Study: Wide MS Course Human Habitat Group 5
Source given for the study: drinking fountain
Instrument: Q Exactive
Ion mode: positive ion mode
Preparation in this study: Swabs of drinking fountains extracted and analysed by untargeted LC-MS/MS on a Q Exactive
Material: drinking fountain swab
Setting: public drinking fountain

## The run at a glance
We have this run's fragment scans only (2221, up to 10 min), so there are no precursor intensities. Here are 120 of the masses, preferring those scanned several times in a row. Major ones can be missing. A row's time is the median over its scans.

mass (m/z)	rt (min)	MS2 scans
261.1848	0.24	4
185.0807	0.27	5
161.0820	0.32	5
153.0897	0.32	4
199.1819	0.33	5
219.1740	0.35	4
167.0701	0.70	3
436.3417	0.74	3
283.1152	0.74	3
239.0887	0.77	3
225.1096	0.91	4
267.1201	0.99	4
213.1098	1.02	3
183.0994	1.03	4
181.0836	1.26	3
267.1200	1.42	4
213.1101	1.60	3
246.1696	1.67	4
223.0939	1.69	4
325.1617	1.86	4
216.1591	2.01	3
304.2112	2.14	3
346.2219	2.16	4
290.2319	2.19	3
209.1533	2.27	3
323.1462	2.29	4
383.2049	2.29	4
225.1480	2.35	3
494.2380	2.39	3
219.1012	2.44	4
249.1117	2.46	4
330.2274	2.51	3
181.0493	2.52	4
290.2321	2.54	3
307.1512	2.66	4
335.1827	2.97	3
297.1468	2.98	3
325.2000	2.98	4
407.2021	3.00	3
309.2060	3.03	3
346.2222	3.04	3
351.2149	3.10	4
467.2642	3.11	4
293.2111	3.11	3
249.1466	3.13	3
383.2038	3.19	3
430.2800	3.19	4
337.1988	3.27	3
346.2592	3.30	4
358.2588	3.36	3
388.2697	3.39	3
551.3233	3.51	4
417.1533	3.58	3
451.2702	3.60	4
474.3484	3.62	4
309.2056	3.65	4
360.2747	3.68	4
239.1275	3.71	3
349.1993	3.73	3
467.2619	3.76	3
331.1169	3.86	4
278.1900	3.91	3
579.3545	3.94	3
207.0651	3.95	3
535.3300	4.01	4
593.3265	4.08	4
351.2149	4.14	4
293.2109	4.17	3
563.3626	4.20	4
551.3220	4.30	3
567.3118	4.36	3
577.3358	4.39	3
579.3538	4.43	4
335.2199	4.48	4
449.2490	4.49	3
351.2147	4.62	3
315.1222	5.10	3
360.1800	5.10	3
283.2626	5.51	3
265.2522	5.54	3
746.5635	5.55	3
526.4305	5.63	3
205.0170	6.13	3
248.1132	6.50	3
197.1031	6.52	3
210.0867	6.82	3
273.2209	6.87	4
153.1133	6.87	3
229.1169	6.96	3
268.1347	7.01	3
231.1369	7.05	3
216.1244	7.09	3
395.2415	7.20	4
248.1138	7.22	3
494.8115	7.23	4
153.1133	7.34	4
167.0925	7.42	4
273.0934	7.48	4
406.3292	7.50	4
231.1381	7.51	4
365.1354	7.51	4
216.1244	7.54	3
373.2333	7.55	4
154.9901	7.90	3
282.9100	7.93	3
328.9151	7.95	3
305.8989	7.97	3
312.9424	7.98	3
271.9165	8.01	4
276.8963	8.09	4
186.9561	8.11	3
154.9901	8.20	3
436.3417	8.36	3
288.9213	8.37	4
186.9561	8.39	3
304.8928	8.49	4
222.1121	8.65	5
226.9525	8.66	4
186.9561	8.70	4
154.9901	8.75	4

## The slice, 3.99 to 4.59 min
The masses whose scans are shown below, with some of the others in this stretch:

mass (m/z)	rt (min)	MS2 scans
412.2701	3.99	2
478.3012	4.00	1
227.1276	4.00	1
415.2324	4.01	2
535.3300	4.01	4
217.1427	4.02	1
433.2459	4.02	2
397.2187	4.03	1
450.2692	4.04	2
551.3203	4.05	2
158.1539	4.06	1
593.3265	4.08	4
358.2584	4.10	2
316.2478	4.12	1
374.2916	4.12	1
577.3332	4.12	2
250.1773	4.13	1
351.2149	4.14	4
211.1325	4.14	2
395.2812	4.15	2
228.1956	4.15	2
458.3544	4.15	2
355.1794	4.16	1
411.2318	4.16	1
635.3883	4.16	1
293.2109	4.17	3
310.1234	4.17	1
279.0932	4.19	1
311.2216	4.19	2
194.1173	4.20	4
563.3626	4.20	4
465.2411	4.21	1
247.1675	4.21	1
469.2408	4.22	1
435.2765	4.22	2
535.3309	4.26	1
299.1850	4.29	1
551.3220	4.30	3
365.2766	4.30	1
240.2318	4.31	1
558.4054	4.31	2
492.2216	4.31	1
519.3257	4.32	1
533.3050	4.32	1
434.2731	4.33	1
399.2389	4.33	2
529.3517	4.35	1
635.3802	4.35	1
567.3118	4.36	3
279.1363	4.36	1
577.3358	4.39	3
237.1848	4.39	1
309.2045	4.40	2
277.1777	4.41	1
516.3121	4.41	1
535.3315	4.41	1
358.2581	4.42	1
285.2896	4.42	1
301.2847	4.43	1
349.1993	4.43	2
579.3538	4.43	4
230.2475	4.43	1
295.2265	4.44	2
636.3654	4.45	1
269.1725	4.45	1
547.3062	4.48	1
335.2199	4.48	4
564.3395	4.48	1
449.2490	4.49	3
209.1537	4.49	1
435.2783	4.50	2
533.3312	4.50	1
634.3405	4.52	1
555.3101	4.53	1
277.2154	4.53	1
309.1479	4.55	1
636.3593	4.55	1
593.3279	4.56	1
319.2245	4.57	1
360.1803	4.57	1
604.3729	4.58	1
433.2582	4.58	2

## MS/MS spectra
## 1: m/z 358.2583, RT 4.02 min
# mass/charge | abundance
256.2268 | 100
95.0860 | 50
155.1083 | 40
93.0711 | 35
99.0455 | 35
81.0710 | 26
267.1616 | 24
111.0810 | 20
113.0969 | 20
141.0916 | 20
Ion formula C19H36NO5+; adduct and structure open.
Assigned peaks: 81.0710 = C6H9+; 95.0860 = C7H11+; 111.0810 = C7H11O+; 113.0969 = C7H13O+; 141.0916 = C8H13O2+; 256.2268 = C15H30NO2+

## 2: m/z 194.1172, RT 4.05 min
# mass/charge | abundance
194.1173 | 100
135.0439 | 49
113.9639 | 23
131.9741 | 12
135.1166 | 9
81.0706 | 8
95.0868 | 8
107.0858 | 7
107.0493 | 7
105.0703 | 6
Ion formula C11H16NO2+; adduct and structure open. A better scan would help confirm this.
Assigned peaks: 81.0706 = C6H9+; 105.0703 = C8H9+ loss of C3H7NO2; 107.0493 = C7H7O+ loss of C4H9NO; 107.0858 = C8H11+ loss of C3H5NO2; 135.0439 = C8H7O2+ loss of C3H9N; 135.1166 = C10H15+ loss of CHNO2; 194.1173 = precursor

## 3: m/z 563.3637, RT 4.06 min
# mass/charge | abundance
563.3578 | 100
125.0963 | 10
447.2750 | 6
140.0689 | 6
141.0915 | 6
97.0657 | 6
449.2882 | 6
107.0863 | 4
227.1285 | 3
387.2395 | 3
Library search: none. Formula: undetermined. Fragments with one fitting formula: 141.0915 C8H13O2+, 107.0863 C8H11+, 97.0657 C6H9O+.

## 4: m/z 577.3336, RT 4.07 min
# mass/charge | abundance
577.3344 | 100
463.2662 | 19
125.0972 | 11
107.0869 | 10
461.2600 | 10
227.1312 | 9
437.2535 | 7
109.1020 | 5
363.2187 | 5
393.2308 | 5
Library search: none. Formula: undetermined. Fragments with one fitting formula: 109.1020 C8H13+.

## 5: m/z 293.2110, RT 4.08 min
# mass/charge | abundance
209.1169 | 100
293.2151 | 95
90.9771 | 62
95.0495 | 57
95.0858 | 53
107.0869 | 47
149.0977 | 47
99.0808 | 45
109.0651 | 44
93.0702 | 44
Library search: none. Formula: undetermined. Fragments with one fitting formula: 109.0651 C7H9O+, 99.0808 C6H11O+, 95.0858 C7H11+, 95.0495 C6H7O+, 93.0702 C7H9+.

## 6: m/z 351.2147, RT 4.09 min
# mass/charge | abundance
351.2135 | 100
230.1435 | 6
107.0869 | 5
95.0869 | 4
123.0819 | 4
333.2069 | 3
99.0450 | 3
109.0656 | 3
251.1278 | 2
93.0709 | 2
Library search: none. Formula: undetermined. Fragments with one fitting formula: 109.0656 C7H9O+, 99.0450 C5H7O2+.

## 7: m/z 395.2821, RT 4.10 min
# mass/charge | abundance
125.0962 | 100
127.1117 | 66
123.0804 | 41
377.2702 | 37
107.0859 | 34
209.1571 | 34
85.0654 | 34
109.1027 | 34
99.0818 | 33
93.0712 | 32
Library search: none. Formula: undetermined. Fragments with one fitting formula: 107.0859 C8H11+, 85.0654 C5H9O+.

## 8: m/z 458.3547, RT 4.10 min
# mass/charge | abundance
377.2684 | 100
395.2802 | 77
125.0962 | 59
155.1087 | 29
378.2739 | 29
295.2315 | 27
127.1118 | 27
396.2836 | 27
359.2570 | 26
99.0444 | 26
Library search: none. Formula: undetermined. Fragments with one fitting formula: 99.0444 C5H7O2+.

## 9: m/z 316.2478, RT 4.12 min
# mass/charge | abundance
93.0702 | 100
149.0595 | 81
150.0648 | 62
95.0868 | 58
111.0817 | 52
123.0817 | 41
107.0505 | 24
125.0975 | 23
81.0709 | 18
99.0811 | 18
Ion formula C17H34NO4+; adduct and structure open.

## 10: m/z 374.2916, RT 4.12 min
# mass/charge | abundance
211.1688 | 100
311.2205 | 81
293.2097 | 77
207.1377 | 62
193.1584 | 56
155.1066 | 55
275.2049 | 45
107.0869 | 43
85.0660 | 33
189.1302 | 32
Ion formula probably C20H40NO5+. A better scan would help confirm this.

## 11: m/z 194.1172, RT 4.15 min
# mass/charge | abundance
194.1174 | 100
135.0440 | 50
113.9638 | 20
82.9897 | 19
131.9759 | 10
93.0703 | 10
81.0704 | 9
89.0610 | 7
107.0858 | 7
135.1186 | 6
Ion formula C11H16NO2+; adduct and structure open.

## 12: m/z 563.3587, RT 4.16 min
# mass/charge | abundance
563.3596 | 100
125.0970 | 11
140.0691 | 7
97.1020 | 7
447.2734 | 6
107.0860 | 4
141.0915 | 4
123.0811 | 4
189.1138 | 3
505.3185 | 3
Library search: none. Formula: undetermined. Fragments with one fitting formula: 141.0915 C8H13O2+, 107.0860 C8H11+, 97.1020 C7H13+.

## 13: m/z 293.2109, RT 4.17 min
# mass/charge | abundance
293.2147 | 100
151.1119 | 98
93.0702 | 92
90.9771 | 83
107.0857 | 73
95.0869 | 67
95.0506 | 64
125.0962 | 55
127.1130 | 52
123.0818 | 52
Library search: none. Formula: undetermined. Fragments with one fitting formula: 151.1119 C10H15O+, 107.0857 C8H11+, 93.0702 C7H9+.

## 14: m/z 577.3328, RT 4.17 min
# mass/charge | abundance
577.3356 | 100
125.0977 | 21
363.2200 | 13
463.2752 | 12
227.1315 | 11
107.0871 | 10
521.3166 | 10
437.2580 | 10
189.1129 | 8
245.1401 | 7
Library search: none. Formula: undetermined.

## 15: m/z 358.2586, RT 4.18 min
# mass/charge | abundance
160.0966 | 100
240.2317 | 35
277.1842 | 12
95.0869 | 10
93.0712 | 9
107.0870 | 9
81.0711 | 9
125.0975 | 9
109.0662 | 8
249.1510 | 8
Ion formula probably C19H36NO5+.
Assigned peaks: 160.0966 = C7H14NO3+; 240.2317 = C15H30NO+

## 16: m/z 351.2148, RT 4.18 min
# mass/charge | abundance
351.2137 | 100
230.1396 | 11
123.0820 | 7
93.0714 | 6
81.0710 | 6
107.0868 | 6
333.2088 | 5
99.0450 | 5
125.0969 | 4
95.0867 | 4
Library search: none. Formula: undetermined.

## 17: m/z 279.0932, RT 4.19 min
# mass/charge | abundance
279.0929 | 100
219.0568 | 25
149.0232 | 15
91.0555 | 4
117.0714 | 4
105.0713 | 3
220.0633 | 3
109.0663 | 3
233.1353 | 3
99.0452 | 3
Ion formula C18H16OP+; adduct and structure open. A better scan would help confirm this.

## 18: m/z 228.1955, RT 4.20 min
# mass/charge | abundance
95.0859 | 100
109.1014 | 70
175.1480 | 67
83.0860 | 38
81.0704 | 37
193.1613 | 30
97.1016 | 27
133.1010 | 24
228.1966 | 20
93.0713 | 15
Ion formula C13H26NO2+; adduct and structure open. Likely class: Fatty Acyls.
Assigned peaks: 81.0704 = C6H9+; 83.0860 = C6H11+; 95.0859 = C7H11+; 97.1016 = C7H13+; 109.1014 = C8H13+; 133.1010 = C10H13+; 175.1480 = C13H19+ loss of 2 H2O + NH3; 228.1966 = precursor

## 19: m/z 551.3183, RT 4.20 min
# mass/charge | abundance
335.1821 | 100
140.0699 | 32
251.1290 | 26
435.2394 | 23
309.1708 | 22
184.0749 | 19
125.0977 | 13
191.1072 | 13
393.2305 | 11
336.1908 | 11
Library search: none. Formula: undetermined.

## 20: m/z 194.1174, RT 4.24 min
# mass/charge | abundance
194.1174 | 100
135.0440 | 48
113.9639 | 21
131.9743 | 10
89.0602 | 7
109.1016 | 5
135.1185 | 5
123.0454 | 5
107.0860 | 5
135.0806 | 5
Ion formula C11H16NO2+; adduct and structure open. A better scan would help confirm this.
Assigned peaks: 107.0860 = C8H11+ loss of C3H5NO2; 109.1016 = C8H13+ loss of C3H3NO2; 135.0440 = C8H7O2+ loss of C3H9N; 135.0806 = C9H11O+ loss of C2H5NO; 194.1174 = precursor

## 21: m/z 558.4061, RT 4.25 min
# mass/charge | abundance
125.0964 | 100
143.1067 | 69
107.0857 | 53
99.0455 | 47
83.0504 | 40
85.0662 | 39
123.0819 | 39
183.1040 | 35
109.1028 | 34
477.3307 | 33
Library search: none. Formula: undetermined. Fragments with one fitting formula: 107.0857 C8H11+.

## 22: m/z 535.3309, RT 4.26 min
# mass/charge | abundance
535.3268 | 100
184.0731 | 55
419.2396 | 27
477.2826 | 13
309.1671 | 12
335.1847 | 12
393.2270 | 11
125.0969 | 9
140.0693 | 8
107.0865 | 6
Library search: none. Formula: undetermined. Fragments with one fitting formula: 107.0865 C8H11+.

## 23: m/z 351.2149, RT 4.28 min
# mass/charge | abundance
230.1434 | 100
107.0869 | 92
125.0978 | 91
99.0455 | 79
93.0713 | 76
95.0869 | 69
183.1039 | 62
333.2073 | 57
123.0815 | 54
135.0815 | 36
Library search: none. Formula: undetermined.

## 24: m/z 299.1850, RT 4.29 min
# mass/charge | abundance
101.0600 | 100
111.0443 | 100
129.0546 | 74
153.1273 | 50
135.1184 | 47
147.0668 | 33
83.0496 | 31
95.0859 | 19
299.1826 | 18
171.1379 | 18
Ion formula C16H27O5+; adduct and structure open.
Assigned peaks: 83.0496 = C5H7O+; 95.0859 = C7H11+; 101.0600 = C5H9O2+; 111.0443 = C6H7O2+; 129.0546 = C6H9O3+; 153.1273 = C10H17O+; 171.1379 = C10H19O2+; 299.1826 = precursor

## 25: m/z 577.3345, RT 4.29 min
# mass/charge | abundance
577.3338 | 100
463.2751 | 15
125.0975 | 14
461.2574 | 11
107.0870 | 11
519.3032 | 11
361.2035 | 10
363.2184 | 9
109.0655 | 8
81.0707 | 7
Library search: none. Formula: undetermined. Fragments with one fitting formula: 109.0655 C7H9O+, 81.0707 C6H9+.

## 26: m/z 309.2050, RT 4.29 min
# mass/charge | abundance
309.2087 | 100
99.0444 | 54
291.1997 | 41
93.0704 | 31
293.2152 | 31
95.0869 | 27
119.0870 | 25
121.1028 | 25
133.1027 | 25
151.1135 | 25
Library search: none. Formula: undetermined. Fragments with one fitting formula: 99.0444 C5H7O2+, 93.0704 C7H9+.

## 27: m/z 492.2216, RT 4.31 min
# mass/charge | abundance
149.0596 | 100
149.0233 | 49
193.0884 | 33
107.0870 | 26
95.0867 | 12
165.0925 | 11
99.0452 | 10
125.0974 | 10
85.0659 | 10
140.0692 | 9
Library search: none. Formula: undetermined.

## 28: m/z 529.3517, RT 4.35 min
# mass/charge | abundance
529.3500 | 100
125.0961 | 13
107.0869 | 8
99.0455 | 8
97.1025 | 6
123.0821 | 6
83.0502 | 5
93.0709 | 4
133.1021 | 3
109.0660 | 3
Ion formula probably C32H49O6+.

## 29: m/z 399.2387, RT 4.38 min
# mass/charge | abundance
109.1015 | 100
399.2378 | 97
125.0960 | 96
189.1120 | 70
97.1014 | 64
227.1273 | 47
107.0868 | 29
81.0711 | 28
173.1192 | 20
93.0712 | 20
Ion C21H35O7+, likely [M+H]+ of C21H34O7; structure open.
Assigned peaks: 97.1014 = C7H13+; 109.1015 = C8H13+; 189.1120 = C9H17O4+; 227.1273 = C12H19O4+; 399.2378 = precursor

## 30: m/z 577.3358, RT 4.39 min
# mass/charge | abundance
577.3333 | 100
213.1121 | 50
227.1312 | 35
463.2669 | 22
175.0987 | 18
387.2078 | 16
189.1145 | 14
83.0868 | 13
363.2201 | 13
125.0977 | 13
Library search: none. Formula: undetermined.

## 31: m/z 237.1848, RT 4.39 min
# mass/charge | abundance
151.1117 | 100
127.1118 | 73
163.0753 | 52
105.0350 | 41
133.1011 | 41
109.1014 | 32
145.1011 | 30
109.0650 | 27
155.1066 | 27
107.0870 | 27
Ion formula C15H25O2+; adduct and structure open.
Assigned peaks: 109.0650 = C7H9O+; 109.1014 = C8H13+; 127.1118 = C8H15O+; 133.1011 = C10H13+; 151.1117 = C10H15O+ loss of C5H10O; 155.1066 = C9H15O2+ loss of C6H10

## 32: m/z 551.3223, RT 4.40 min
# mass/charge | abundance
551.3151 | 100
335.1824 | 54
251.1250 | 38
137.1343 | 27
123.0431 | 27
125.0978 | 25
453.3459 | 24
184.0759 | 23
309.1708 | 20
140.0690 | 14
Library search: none. Formula: undetermined. Neutral losses: H3PO4 to 453.3459.

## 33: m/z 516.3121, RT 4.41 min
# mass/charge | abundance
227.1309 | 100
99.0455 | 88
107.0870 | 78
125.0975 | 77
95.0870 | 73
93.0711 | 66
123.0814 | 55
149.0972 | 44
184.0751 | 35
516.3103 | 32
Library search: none. Formula: undetermined.

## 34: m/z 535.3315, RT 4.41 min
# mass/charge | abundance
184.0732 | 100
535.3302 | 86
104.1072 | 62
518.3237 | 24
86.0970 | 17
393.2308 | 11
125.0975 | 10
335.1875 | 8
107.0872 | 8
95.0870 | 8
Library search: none. Formula: undetermined. Fragments with one fitting formula: 104.1072 C5H14NO+, 86.0970 C5H12N+.

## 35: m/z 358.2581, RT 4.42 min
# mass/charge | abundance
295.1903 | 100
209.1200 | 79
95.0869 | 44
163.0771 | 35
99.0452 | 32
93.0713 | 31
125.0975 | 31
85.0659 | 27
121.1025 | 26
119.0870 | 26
Ion formula probably C19H36NO5+. The call may need more than this one scan.

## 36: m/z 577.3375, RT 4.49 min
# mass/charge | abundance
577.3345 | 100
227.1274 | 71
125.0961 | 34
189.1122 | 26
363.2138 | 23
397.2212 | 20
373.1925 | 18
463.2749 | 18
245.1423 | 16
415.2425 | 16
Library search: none. Formula: undetermined.

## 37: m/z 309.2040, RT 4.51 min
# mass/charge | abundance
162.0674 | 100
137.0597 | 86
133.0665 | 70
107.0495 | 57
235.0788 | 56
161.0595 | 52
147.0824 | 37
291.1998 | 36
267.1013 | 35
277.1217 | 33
Ion formula probably C18H29O4+. A better scan would help confirm this.

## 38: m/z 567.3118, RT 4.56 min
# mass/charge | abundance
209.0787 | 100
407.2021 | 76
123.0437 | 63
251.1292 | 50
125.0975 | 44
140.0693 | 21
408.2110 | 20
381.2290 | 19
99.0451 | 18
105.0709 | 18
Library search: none. Formula: undetermined.

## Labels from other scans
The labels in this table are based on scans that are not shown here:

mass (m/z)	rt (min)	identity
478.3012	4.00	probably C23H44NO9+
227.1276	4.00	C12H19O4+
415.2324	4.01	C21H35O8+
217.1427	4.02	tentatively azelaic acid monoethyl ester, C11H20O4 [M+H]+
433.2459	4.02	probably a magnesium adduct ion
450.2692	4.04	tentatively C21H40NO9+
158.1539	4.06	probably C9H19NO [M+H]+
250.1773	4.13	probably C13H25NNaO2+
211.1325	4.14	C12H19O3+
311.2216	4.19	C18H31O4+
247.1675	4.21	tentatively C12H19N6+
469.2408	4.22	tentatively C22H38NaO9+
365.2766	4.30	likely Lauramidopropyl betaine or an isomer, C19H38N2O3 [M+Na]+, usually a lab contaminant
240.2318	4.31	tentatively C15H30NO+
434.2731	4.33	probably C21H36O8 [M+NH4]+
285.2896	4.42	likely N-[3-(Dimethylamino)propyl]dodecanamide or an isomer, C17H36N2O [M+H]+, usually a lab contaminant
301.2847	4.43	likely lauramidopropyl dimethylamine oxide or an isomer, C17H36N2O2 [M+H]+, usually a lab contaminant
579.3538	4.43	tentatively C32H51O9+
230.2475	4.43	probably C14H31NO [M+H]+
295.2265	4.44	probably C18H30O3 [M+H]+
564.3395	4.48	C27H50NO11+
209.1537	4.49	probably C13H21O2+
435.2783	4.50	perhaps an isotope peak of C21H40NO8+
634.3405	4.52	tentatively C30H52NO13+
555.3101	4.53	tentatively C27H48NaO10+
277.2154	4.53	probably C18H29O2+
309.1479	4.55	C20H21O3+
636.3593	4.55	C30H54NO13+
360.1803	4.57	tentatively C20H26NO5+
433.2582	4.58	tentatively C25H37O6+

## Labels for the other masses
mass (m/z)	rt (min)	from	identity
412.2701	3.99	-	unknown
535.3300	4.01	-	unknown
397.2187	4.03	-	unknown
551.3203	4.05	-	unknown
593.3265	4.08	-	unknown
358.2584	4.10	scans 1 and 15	C19H36NO5+
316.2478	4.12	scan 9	probably C17H34NO4+
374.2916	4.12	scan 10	tentatively C20H40NO5+
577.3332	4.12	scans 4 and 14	unknown
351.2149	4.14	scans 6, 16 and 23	unknown
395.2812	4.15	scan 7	unknown
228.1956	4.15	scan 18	C13H26NO2+
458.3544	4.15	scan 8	unknown
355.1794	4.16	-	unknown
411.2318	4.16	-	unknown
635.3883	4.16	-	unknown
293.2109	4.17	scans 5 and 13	unknown
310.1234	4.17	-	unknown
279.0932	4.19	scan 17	probably C18H16OP+
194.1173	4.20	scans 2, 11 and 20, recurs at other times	probably C11H16NO2+ (perhaps background, or a peak's tail)
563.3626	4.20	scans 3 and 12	unknown
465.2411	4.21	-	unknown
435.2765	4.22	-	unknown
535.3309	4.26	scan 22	unknown
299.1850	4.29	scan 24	C16H27O5+
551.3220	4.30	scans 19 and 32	unknown
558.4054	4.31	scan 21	unknown
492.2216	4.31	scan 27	unknown
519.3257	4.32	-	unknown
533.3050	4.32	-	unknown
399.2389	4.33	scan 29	probably C21H34O7 [M+H]+
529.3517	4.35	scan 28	tentatively C32H49O6+
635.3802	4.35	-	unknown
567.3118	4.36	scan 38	unknown
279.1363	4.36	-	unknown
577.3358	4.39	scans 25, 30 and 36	unknown
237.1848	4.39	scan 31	C15H25O2+
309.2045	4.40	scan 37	tentatively C18H29O4+
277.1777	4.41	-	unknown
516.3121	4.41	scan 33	unknown
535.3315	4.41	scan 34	unknown
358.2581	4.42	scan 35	tentatively C19H36NO5+
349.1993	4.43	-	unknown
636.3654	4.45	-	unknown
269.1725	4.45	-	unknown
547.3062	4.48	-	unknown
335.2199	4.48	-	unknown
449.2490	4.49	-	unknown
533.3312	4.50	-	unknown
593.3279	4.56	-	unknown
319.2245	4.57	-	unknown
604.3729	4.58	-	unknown